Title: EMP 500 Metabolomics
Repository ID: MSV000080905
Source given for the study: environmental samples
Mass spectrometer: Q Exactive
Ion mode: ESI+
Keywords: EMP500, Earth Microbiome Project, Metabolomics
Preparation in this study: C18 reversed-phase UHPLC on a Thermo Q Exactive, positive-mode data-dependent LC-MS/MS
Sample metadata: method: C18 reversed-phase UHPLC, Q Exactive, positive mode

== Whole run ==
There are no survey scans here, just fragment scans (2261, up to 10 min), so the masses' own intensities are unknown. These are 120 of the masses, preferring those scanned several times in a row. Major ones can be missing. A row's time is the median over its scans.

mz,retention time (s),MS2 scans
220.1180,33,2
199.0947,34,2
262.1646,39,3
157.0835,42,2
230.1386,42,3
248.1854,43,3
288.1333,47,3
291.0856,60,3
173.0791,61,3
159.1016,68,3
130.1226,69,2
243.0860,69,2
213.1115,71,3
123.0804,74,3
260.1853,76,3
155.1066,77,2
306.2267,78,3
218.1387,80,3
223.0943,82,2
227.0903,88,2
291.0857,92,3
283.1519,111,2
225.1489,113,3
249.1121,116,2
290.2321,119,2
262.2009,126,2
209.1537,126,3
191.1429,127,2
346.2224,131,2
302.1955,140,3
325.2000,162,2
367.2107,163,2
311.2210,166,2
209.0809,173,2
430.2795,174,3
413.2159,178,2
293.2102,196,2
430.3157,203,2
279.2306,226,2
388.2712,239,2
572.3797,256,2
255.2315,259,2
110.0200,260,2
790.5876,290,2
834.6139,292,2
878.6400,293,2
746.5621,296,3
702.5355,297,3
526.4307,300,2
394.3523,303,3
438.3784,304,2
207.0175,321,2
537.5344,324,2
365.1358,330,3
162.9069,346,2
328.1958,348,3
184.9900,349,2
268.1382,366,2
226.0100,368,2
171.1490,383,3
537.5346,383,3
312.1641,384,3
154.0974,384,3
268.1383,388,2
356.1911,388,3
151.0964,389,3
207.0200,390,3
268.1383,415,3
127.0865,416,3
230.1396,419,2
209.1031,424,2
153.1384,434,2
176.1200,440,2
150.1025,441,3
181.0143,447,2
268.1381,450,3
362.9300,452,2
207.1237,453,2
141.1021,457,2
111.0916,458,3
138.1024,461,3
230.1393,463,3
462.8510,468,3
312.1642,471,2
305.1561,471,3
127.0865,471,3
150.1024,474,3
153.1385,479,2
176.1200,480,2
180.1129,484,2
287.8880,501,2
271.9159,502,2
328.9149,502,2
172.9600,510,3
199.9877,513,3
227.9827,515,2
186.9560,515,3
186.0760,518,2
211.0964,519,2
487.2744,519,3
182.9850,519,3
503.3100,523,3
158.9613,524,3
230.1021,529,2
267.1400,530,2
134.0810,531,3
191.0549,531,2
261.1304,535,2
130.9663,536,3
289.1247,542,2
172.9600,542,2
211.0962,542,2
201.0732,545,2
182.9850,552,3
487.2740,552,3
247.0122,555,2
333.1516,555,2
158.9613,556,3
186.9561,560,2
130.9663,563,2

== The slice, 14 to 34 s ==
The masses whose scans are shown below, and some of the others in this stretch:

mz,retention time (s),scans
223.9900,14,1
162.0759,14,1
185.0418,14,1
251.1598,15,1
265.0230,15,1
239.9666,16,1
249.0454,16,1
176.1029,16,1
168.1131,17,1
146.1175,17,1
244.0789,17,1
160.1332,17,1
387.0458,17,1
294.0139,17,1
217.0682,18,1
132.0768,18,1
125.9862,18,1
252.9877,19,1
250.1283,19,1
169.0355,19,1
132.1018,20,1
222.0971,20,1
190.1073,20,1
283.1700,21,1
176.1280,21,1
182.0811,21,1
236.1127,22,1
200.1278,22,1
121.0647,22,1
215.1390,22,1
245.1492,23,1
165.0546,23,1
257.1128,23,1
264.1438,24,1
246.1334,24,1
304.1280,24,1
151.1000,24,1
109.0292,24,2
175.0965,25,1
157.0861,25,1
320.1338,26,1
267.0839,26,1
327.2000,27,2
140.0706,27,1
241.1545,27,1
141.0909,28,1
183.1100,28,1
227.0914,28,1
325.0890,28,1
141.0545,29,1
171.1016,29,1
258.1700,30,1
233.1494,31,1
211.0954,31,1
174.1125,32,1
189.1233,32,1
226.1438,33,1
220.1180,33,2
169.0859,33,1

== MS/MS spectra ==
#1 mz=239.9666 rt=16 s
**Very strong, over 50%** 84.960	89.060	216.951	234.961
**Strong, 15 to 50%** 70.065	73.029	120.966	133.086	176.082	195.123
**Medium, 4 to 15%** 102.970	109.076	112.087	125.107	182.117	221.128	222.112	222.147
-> Likely inorganic or metal-containing ion. This scan alone may not settle the call.

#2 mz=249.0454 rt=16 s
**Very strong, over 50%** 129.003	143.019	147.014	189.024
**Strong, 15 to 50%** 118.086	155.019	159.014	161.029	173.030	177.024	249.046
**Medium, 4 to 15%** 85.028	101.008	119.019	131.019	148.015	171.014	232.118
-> Precursor loses C2H4O2 to 189.024.

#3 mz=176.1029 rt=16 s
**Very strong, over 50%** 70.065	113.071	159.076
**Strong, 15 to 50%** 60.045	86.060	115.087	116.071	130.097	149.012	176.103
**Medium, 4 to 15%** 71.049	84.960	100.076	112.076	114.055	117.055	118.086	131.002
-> Tentative: Citrulline (C6H13N3O3, [M+H]+), C(=O)(O)C(N)CCCNC(N)=O, or a close isomer. Belongs to Organic acids and derivatives / Carboxylic acids and derivatives.
Peaks: 176.103: C6H14N3O3+ precursor; 159.076: C6H11N2O3+; 130.097: C5H12N3O+; 116.071: C5H10NO2+; 115.087: C5H11N2O+; 114.055: C5H8NO2+; 113.071: C5H9N2O+; 86.060: C4H8NO+; 70.065: C4H8N+

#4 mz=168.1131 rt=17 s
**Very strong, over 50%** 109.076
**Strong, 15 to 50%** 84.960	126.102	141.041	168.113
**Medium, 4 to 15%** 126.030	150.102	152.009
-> C8H14N3O+; most likely C8H13N3O as [M+H]+. No structure assigned.
Peaks: 168.113: C8H14N3O+ precursor; 150.102: C8H12N3+; 126.102: C6H12N3+; 109.076: C6H9N2+
Possible structures for C8H13N3O [M+H]+ (probability): 17% N-[2-(1-methylimidazol-4-yl)ethyl]acetamide, CC(=O)NCCc1cn(C)cn1; 12% CC(=O)N(C)CCc1c[nH]cn1 (in silico); 9% N-[2-(2-methyl-1H-imidazol-5-yl)ethyl]acetamide, CC(=O)NCCc1cnc(C)[nH]1; 62% not listed

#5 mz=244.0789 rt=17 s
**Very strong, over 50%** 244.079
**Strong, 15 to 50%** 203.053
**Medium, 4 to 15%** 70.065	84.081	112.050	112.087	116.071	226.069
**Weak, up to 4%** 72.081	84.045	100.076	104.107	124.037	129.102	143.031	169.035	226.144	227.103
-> [M+Na]+ of C8H15NO6; a weak lead is N-acetylglucosamine, CC(=O)NC1C(O)OC(CO)C(O)C1O or something close to it. Likely class: Organooxygen compounds.
Peaks: 244.079: C8H15NNaO6+ precursor; 226.069: C8H13NNaO5+; 203.053: C6H12NaO6+; 143.031: C4H8NaO4+; 124.037: C4H7NNaO2+; 116.071: C5H10NO2+; 104.107: C5H14NO+; 100.076: C5H10NO+; 84.081: C5H10N+; 84.045: C4H6NO+; 72.081: C4H10N+; 70.065: C4H8N+
Possible structures for C8H15NO6 [M+Na]+ (probability): 33% N-acetylglucosamine, CC(=O)NC1C(O)OC(CO)C(O)C1O; 12% N-Acetyl-D-Mannosamine, CC(=O)NC(C=O)C(O)C(O)C(O)CO; 55% not listed

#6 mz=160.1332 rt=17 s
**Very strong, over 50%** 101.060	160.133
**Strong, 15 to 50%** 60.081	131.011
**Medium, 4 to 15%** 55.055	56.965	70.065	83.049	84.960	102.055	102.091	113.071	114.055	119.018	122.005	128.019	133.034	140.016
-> Ion formula probably C8H18NO2+. This scan alone may not settle the call.
Peaks: 160.133: C8H18NO2+ precursor; 102.091: C5H12NO+; 102.055: C4H8NO2+; 101.060: C5H9O2+; 83.049: C5H7O+; 70.065: C4H8N+; 60.081: C3H10N+; 55.055: C4H7+

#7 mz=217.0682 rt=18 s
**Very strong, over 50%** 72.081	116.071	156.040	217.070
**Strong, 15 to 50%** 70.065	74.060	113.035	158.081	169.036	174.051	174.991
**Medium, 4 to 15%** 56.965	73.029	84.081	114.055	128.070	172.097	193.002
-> Low-mass fragments fit 114.055 C5H8NO2+, 113.035 C4H5N2O2+, 74.060 C3H8NO+, 73.029 C3H5O2+, 70.065 C4H8N+. Commonly read as 70.065 (proline immonium), though other structures fit.

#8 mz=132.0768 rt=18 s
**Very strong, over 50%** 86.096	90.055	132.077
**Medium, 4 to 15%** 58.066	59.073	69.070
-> C4H9N3O2, seen as [M+H]+; assigned to Creatine, CN(CC(=O)O)C(=N)N. Likely class: Carboxylic acids and derivatives.
Peaks: 132.077: C4H10N3O2+ precursor; 90.055: C3H8NO2+; 58.066: C3H8N+
Possible structures for C4H9N3O2 [M+H]+ (probability): 96% Creatine, CN(CC(=O)O)C(=N)N; 4% not listed

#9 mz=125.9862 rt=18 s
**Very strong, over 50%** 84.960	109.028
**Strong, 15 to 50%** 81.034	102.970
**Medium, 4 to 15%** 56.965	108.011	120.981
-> Likely inorganic or metal-containing ion.

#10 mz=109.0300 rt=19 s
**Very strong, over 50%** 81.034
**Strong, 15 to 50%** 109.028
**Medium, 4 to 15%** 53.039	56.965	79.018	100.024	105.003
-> C6H5O2+; most likely C6H4O2 as [M+H]+. No structure assigned.
Peaks: 109.028: C6H5O2+ precursor; 81.034: C5H5O+; 79.018: C5H3O+; 53.039: C4H5+
Possible structures for C6H4O2 [M+H]+ (probability): 28% 1,4-benzoquinone, O=C1C=CC(=O)C=C1; 7% 1,2-Benzoquinone, O=C1C=CC=CC1=O; 4% 7-oxabicyclo[2.2.1]hepta-3,5-dien-2-one, O=C1C=C2C=CC1O2; 61% not listed

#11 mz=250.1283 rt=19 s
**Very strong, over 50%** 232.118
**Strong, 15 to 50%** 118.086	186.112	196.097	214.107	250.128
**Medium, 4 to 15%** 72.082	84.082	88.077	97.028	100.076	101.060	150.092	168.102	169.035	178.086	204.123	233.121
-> Level 3: related to the [M+H]+ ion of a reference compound, CC(CO)NC(C=O)C(O)C(O)C(O)CO, with +C (+12.0000 Da). 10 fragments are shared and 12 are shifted. Formula C10H19NO6, [M+H]+. The formula is firmer than the structure.
Peaks: 250.128: C10H20NO6+ precursor; 232.118: C10H18NO5+; 214.107: C10H16NO4+; 196.097: C10H14NO3+; 186.112: C9H16NO3+; 178.086: C10H12NO2+; 168.102: C9H14NO2+; 150.092: C9H12NO+; 118.086: C5H12NO2+; 100.076: C5H10NO+; 97.028: C5H5O2+

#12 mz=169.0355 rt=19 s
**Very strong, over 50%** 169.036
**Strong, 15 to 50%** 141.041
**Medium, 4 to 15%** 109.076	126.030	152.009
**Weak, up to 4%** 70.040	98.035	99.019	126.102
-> [M+H]+, C5H4N4O3, O=c1[nH]c(=O)c2[nH]c(=O)[nH]c2[nH]1, Uric acid [level 2]. Class: Imidazopyrimidines.
Peaks: 169.036: C5H5N4O3+ precursor; 141.041: C4H5N4O2+; 126.030: C4H4N3O2+; 99.019: C3H3N2O2+; 98.035: C3H4N3O+

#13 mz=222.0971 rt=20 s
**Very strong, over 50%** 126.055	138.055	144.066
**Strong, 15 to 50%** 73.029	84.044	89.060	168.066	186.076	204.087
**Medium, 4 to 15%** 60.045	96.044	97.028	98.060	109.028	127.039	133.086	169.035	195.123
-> Comes out with scan 5, and the two masses fit one molecule, C8H15NO6, as [M+Na]+ there and [M+H]+ here. Likely N-acetylglucosamine, CC(=O)NC1C(O)OC(CO)C(O)C1O or a close isomer (C8H15NO6, [M+H]+). Likely class: Organooxygen compounds.
Peaks: 204.087: C8H14NO5+; 186.076: C8H12NO4+; 168.066: C8H10NO3+; 144.066: C6H10NO3+; 138.055: C7H8NO2+; 133.086: C6H13O3+; 127.039: C6H7O3+; 126.055: C6H8NO2+; 109.028: C6H5O2+; 98.060: C5H8NO+; 97.028: C5H5O2+; 96.044: C5H6NO+; 89.060: C4H9O2+; 84.044: C4H6NO+; 73.029: C3H5O2+; 60.045: C2H6NO+

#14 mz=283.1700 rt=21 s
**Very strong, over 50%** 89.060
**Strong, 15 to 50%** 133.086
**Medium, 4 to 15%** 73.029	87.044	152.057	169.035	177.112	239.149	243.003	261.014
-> Low-mass fragments fit 89.060 C4H9O2+, 87.044 C4H7O2+, 73.029 C3H5O2+. Commonly read as 89.060 (polyethylene glycol unit), though other structures fit.

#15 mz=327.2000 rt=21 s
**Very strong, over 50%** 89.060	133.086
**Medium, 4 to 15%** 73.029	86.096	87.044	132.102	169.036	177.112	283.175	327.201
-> Likely heptaethylene glycol, OCCOCCOCCOCCOCCOCCOCCO (C14H30O8, [M+H]+). Likely class: Organooxygen compounds.
Peaks: 327.201: C14H31O8+ precursor; 283.175: C12H27O7+; 177.112: C8H17O4+ from *CCOCCOCCOCCO; 133.086: C6H13O3+ from *CCOCCOCCO; 89.060: C4H9O2+ from *CCOCCO; 87.044: C4H7O2+; 73.029: C3H5O2+
Possible structures for C14H30O8 [M+H]+ (probability): 72% heptaethylene glycol, OCCOCCOCCOCCOCCOCCOCCO; 28% not listed

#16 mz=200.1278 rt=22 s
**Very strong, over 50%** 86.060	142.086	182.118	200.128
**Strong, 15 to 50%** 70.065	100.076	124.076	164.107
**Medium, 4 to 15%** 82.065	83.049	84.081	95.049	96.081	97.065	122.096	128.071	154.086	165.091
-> The ion is C10H18NO3+.
Peaks: 200.128: C10H18NO3+ precursor; 182.118: C10H16NO2+; 165.091: C10H13O2+; 164.107: C10H14NO+; 154.086: C8H12NO2+; 142.086: C7H12NO2+; 128.071: C6H10NO2+; 124.076: C7H10NO+; 122.096: C8H12N+; 100.076: C5H10NO+; 97.065: C6H9O+; 96.081: C6H10N+; 95.049: C6H7O+; 86.060: C4H8NO+; 84.081: C5H10N+; 83.049: C5H7O+; 82.065: C5H8N+; 70.065: C4H8N+

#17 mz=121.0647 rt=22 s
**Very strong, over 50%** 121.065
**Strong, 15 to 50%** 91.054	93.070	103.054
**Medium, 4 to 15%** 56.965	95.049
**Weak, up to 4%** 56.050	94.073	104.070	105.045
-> The ion is C8H9O+.
Peaks: 121.065: C8H9O+ precursor; 103.054: C8H7+; 95.049: C6H7O+; 93.070: C7H9+; 91.054: C7H7+

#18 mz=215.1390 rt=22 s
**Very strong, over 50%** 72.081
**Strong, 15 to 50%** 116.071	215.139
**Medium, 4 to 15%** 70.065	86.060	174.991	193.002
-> C10H19N2O3+; most likely C10H18N2O3 as [M+H]+. No structure assigned. Likely class: Carboxylic acids and derivatives.
Peaks: 215.139: C10H19N2O3+ precursor; 116.071: C5H10NO2+; 86.060: C4H8NO+; 72.081: C4H10N+; 70.065: C4H8N+

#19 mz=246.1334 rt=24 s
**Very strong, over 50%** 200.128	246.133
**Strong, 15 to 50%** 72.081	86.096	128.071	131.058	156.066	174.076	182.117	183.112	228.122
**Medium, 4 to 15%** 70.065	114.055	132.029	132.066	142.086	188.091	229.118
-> The ion is C11H20NO5+. Likely class: Carboxylic acids and derivatives.
Peaks: 246.133: C11H20NO5+ precursor; 228.122: C11H18NO4+; 200.128: C10H18NO3+; 188.091: C8H14NO4+; 182.117: C10H16NO2+; 174.076: C7H12NO4+; 156.066: C7H10NO3+; 142.086: C7H12NO2+; 132.066: C5H10NO3+; 132.029: C4H6NO4+; 128.071: C6H10NO2+; 114.055: C5H8NO2+; 86.096: C5H12N+; 72.081: C4H10N+; 70.065: C4H8N+

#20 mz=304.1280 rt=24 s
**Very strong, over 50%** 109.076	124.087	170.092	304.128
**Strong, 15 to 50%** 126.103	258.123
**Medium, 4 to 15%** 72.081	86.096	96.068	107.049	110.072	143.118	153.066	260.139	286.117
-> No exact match. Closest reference: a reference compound, COc1cc(C=CCNC(Cc2cncn2C)C(=O)O)ccc1O ([M+H]+ 332.1605), shifted by -28.0313 (-C2H4). 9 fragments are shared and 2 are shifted. Formula C15H17N3O4, [M+H]+. The formula is firmer than the structure.
Peaks: 304.128: C15H18N3O4+ precursor; 260.139: C14H18N3O2+; 170.092: C7H12N3O2+; 153.066: C7H9N2O2+; 126.103: C6H12N3+; 124.087: C6H10N3+; 110.072: C5H8N3+; 109.076: C6H9N2+

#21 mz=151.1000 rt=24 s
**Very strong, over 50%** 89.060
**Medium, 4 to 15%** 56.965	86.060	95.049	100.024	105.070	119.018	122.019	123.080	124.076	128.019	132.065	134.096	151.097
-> Low-mass fragments fit 134.096 C9H12N+.

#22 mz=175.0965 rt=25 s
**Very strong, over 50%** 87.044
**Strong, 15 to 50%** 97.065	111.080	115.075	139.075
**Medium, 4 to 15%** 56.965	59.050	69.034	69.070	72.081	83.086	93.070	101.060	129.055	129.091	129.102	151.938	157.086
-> C8H15O4+; most likely C8H14O4 as [M+H]+. No structure assigned.
Peaks: 157.086: C8H13O3+; 139.075: C8H11O2+; 129.091: C7H13O2+; 129.055: C6H9O3+; 115.075: C6H11O2+; 111.080: C7H11O+; 101.060: C5H9O2+; 97.065: C6H9O+; 93.070: C7H9+; 87.044: C4H7O2+; 83.086: C6H11+; 69.070: C5H9+; 69.034: C4H5O+; 59.050: C3H7O+

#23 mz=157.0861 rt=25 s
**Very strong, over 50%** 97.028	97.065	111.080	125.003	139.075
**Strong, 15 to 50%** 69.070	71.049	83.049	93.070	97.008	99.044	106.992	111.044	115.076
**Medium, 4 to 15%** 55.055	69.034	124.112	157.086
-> Appears at about the same time as scan 22, and the two masses fit one molecule, C8H14O4, as [M+H]+ there and [M+H-H2O]+ here. The ion is then C8H13O3+.
Peaks: 157.086: C8H13O3+ precursor; 139.075: C8H11O2+; 115.076: C6H11O2+; 111.080: C7H11O+; 111.044: C6H7O2+; 99.044: C5H7O2+; 97.065: C6H9O+; 97.028: C5H5O2+; 93.070: C7H9+; 83.049: C5H7O+; 71.049: C4H7O+; 69.070: C5H9+; 69.034: C4H5O+; 55.055: C4H7+

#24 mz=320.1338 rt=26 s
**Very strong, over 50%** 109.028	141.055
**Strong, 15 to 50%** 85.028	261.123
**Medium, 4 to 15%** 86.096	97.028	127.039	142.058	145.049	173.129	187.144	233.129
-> C13H22NO8+; most likely C13H18O8 as [M+NH4]+. No structure assigned. Likely class: Organooxygen compounds.
Peaks: 145.049: C6H9O4+; 141.055: C7H9O3+; 127.039: C6H7O3+; 109.028: C6H5O2+; 97.028: C5H5O2+; 85.028: C4H5O2+
Possible structures for C13H18O8 [M+NH4]+ (probability): 26% Methoxybenzenediol + O-Hex, COc1cc(O)ccc1OC1OC(CO)C(O)C(O)C1O; 13% COc1cc(O)cc(OC2OC(CO)C(O)C(O)C2O)c1; 12% Tachioside, COc1cc(OC2OC(CO)C(O)C(O)C2O)ccc1O; 7% COc1ccc(O)c(OC2OC(CO)C(O)C(O)C2O)c1; 6% COc1c(O)cccc1OC1OC(CO)C(O)C(O)C1O; 36% not listed

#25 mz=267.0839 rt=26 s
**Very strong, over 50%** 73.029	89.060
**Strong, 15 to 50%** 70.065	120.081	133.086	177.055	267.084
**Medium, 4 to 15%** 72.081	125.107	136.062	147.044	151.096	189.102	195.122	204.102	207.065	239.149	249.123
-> Low-mass fragments fit 120.081 C8H10N+, 89.060 C4H9O2+, 73.029 C3H5O2+, 70.065 C4H8N+. Commonly read as 120.081 (phenylalanine immonium), 89.060 (polyethylene glycol unit), 70.065 (proline immonium), though other structures fit.

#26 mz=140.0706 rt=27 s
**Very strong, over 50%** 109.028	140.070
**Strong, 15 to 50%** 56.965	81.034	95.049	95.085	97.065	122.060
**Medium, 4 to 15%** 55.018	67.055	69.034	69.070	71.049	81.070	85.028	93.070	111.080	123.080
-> The ion is C7H10NO2+.
Peaks: 140.070: C7H10NO2+ precursor; 122.060: C7H8NO+; 109.028: C6H5O2+; 97.065: C6H9O+; 95.049: C6H7O+; 85.028: C4H5O2+; 81.070: C6H9+; 81.034: C5H5O+; 71.049: C4H7O+; 69.070: C5H9+; 69.034: C4H5O+; 67.055: C5H7+; 55.018: C3H3O+

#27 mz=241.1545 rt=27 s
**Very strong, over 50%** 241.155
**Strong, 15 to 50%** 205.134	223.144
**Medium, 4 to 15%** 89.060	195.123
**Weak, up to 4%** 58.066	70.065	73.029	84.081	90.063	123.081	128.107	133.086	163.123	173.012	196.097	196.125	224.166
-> The ion is C12H21N2O3+.
Peaks: 241.155: C12H21N2O3+ precursor; 223.144: C12H19N2O2+; 205.134: C12H17N2O+; 196.097: C10H14NO3+; 163.123: C10H15N2+; 128.107: C7H14NO+; 123.081: C8H11O+; 84.081: C5H10N+; 73.029: C3H5O2+; 70.065: C4H8N+; 58.066: C3H8N+

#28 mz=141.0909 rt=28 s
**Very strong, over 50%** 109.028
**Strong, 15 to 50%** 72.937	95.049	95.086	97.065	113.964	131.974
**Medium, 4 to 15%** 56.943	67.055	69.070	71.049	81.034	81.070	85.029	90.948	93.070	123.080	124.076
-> The ion is C8H13O2+. Much of the strong signal is not assigned to this ion.

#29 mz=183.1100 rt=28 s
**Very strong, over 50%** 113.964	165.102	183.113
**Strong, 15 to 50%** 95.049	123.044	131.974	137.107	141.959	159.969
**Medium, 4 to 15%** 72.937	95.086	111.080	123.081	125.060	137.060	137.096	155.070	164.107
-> C9H15N2O2+; most likely C9H14N2O2 as [M+H]+. No structure assigned.

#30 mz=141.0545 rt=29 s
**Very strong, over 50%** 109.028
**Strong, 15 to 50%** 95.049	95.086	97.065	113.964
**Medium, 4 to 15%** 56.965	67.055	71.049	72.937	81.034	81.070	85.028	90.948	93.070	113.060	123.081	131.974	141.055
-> C7H9O3+; most likely C7H8O3 as [M+H]+. No structure assigned.
Peaks: 141.055: C7H9O3+ precursor; 113.060: C6H9O2+; 109.028: C6H5O2+; 97.065: C6H9O+; 95.049: C6H7O+; 85.028: C4H5O2+; 81.034: C5H5O+; 71.049: C4H7O+; 67.055: C5H7+
Possible structures for C7H8O3 [M+H]+ (probability): 14% 2-Methoxyhydroquinone, COc1cc(O)ccc1O; 5% 3-Methoxycatechol, COc1cccc(O)c1O; 5% 4-methoxybenzene-1,3-diol, COc1ccc(O)cc1O; 4% 2-methoxyresorcinol, COc1c(O)cccc1O; 4% methyl (2E,4E)-6-oxohexa-2,4-dienoate, COC(=O)C=CC=CC=O; 68% not listed

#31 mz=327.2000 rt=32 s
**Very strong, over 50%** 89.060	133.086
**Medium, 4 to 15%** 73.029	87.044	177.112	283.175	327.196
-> Likely heptaethylene glycol, OCCOCCOCCOCCOCCOCCOCCO (C14H30O8, [M+H]+). Likely class: Organooxygen compounds.
Peaks: 283.175: C12H27O7+; 177.112: C8H17O4+ from *CCOCCOCCOCCO; 133.086: C6H13O3+ from *CCOCCOCCO; 89.060: C4H9O2+ from *CCOCCO; 87.044: C4H7O2+; 73.029: C3H5O2+
Possible structures for C14H30O8 [M+H]+ (probability): 74% heptaethylene glycol, OCCOCCOCCOCCOCCOCCOCCO; 26% not listed

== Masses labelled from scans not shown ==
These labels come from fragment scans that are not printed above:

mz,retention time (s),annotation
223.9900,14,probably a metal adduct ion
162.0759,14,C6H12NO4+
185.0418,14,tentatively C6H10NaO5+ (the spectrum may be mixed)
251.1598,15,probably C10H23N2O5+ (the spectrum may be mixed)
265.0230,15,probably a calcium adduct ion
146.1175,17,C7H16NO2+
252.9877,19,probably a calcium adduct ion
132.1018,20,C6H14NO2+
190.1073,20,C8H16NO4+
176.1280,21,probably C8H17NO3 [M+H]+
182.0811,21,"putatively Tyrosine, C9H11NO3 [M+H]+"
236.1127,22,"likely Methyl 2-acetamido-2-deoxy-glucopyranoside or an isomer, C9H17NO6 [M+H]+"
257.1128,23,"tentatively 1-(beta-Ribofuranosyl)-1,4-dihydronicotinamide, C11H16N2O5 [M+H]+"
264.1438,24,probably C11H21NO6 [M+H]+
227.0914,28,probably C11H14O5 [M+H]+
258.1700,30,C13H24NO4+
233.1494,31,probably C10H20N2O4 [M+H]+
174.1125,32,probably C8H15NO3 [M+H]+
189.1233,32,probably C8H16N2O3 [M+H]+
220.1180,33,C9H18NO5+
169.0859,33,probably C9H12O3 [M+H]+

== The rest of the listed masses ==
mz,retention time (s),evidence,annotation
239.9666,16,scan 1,probably an inorganic or metal-containing ion
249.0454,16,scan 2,unassigned
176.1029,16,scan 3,"tentatively Citrulline or an isomer, C6H13N3O3 [M+H]+"
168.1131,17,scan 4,probably C8H13N3O [M+H]+
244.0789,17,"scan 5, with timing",probably [M+Na]+ of the molecule that gives 222.0971 (likely N-acetylglucosamine or an isomer)
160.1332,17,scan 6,tentatively C8H18NO2+
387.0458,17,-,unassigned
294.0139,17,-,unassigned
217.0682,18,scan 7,unassigned
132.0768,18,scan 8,"Creatine, C4H9N3O2 [M+H]+"
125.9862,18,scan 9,probably an inorganic or metal-containing ion
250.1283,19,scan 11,probably C10H19NO6 [M+H]+
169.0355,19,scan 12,"putatively Uric acid, C5H4N4O3 [M+H]+"
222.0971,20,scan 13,"likely N-acetylglucosamine or an isomer, C8H15NO6 [M+H]+"
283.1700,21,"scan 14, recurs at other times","unassigned (perhaps background, or a peak's tail)"
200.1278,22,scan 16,C10H18NO3+
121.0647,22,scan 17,C8H9O+
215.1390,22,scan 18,probably C10H18N2O3 [M+H]+
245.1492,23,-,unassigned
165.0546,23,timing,probably [M+H-NH3]+ of the molecule that gives 182.0811 (putatively Tyrosine)
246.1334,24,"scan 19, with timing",probably [M+H-H2O]+ of the molecule that gives 264.1438 (C11H21NO6)
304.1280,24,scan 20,probably C15H17N3O4 [M+H]+
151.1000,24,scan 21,unassigned
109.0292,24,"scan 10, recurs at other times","probably C6H4O2 [M+H]+ (perhaps background, or a peak's tail)"
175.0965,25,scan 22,probably C8H14O4 [M+H]+
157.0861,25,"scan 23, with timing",probably [M+H-H2O]+ of the molecule that gives 175.0965 (C8H14O4)
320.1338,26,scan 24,probably C13H18O8 [M+NH4]+
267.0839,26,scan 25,unassigned
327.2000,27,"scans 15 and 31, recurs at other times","likely heptaethylene glycol, C14H30O8 [M+H]+, usually a lab contaminant (perhaps background, or a peak's tail)"
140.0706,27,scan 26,C7H10NO2+
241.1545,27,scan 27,C12H21N2O3+
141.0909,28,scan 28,probably C8H13O2+ (the spectrum may be mixed)
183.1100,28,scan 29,probably C9H14N2O2 [M+H]+
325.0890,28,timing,probably [M+Na]+ of the molecule that gives 320.1338 (C13H18O8)
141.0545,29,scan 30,probably C7H8O3 [M+H]+
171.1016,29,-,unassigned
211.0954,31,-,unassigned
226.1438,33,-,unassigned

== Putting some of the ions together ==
- At 20 s, 2 masses probably come from one molecule, likely N-acetylglucosamine or an isomer (C8H15NO6): 222.0971 [M+H]+ and 244.0789 [M+Na]+.
- At 21 s, 2 masses probably come from one molecule, putatively Tyrosine (C9H11NO3): 182.0811 [M+H]+ and 165.0546 [M+H-NH3]+.
- At 24 s, 2 masses probably come from one molecule, C11H21NO6: 264.1438 [M+H]+ and 246.1334 [M+H-H2O]+.
- At 25 s, 2 masses probably come from one molecule, C8H14O4: 175.0965 [M+H]+ and 157.0861 [M+H-H2O]+.
- At 26 s, 2 masses probably come from one molecule, C13H18O8: 320.1338 [M+NH4]+ and 325.0890 [M+Na]+.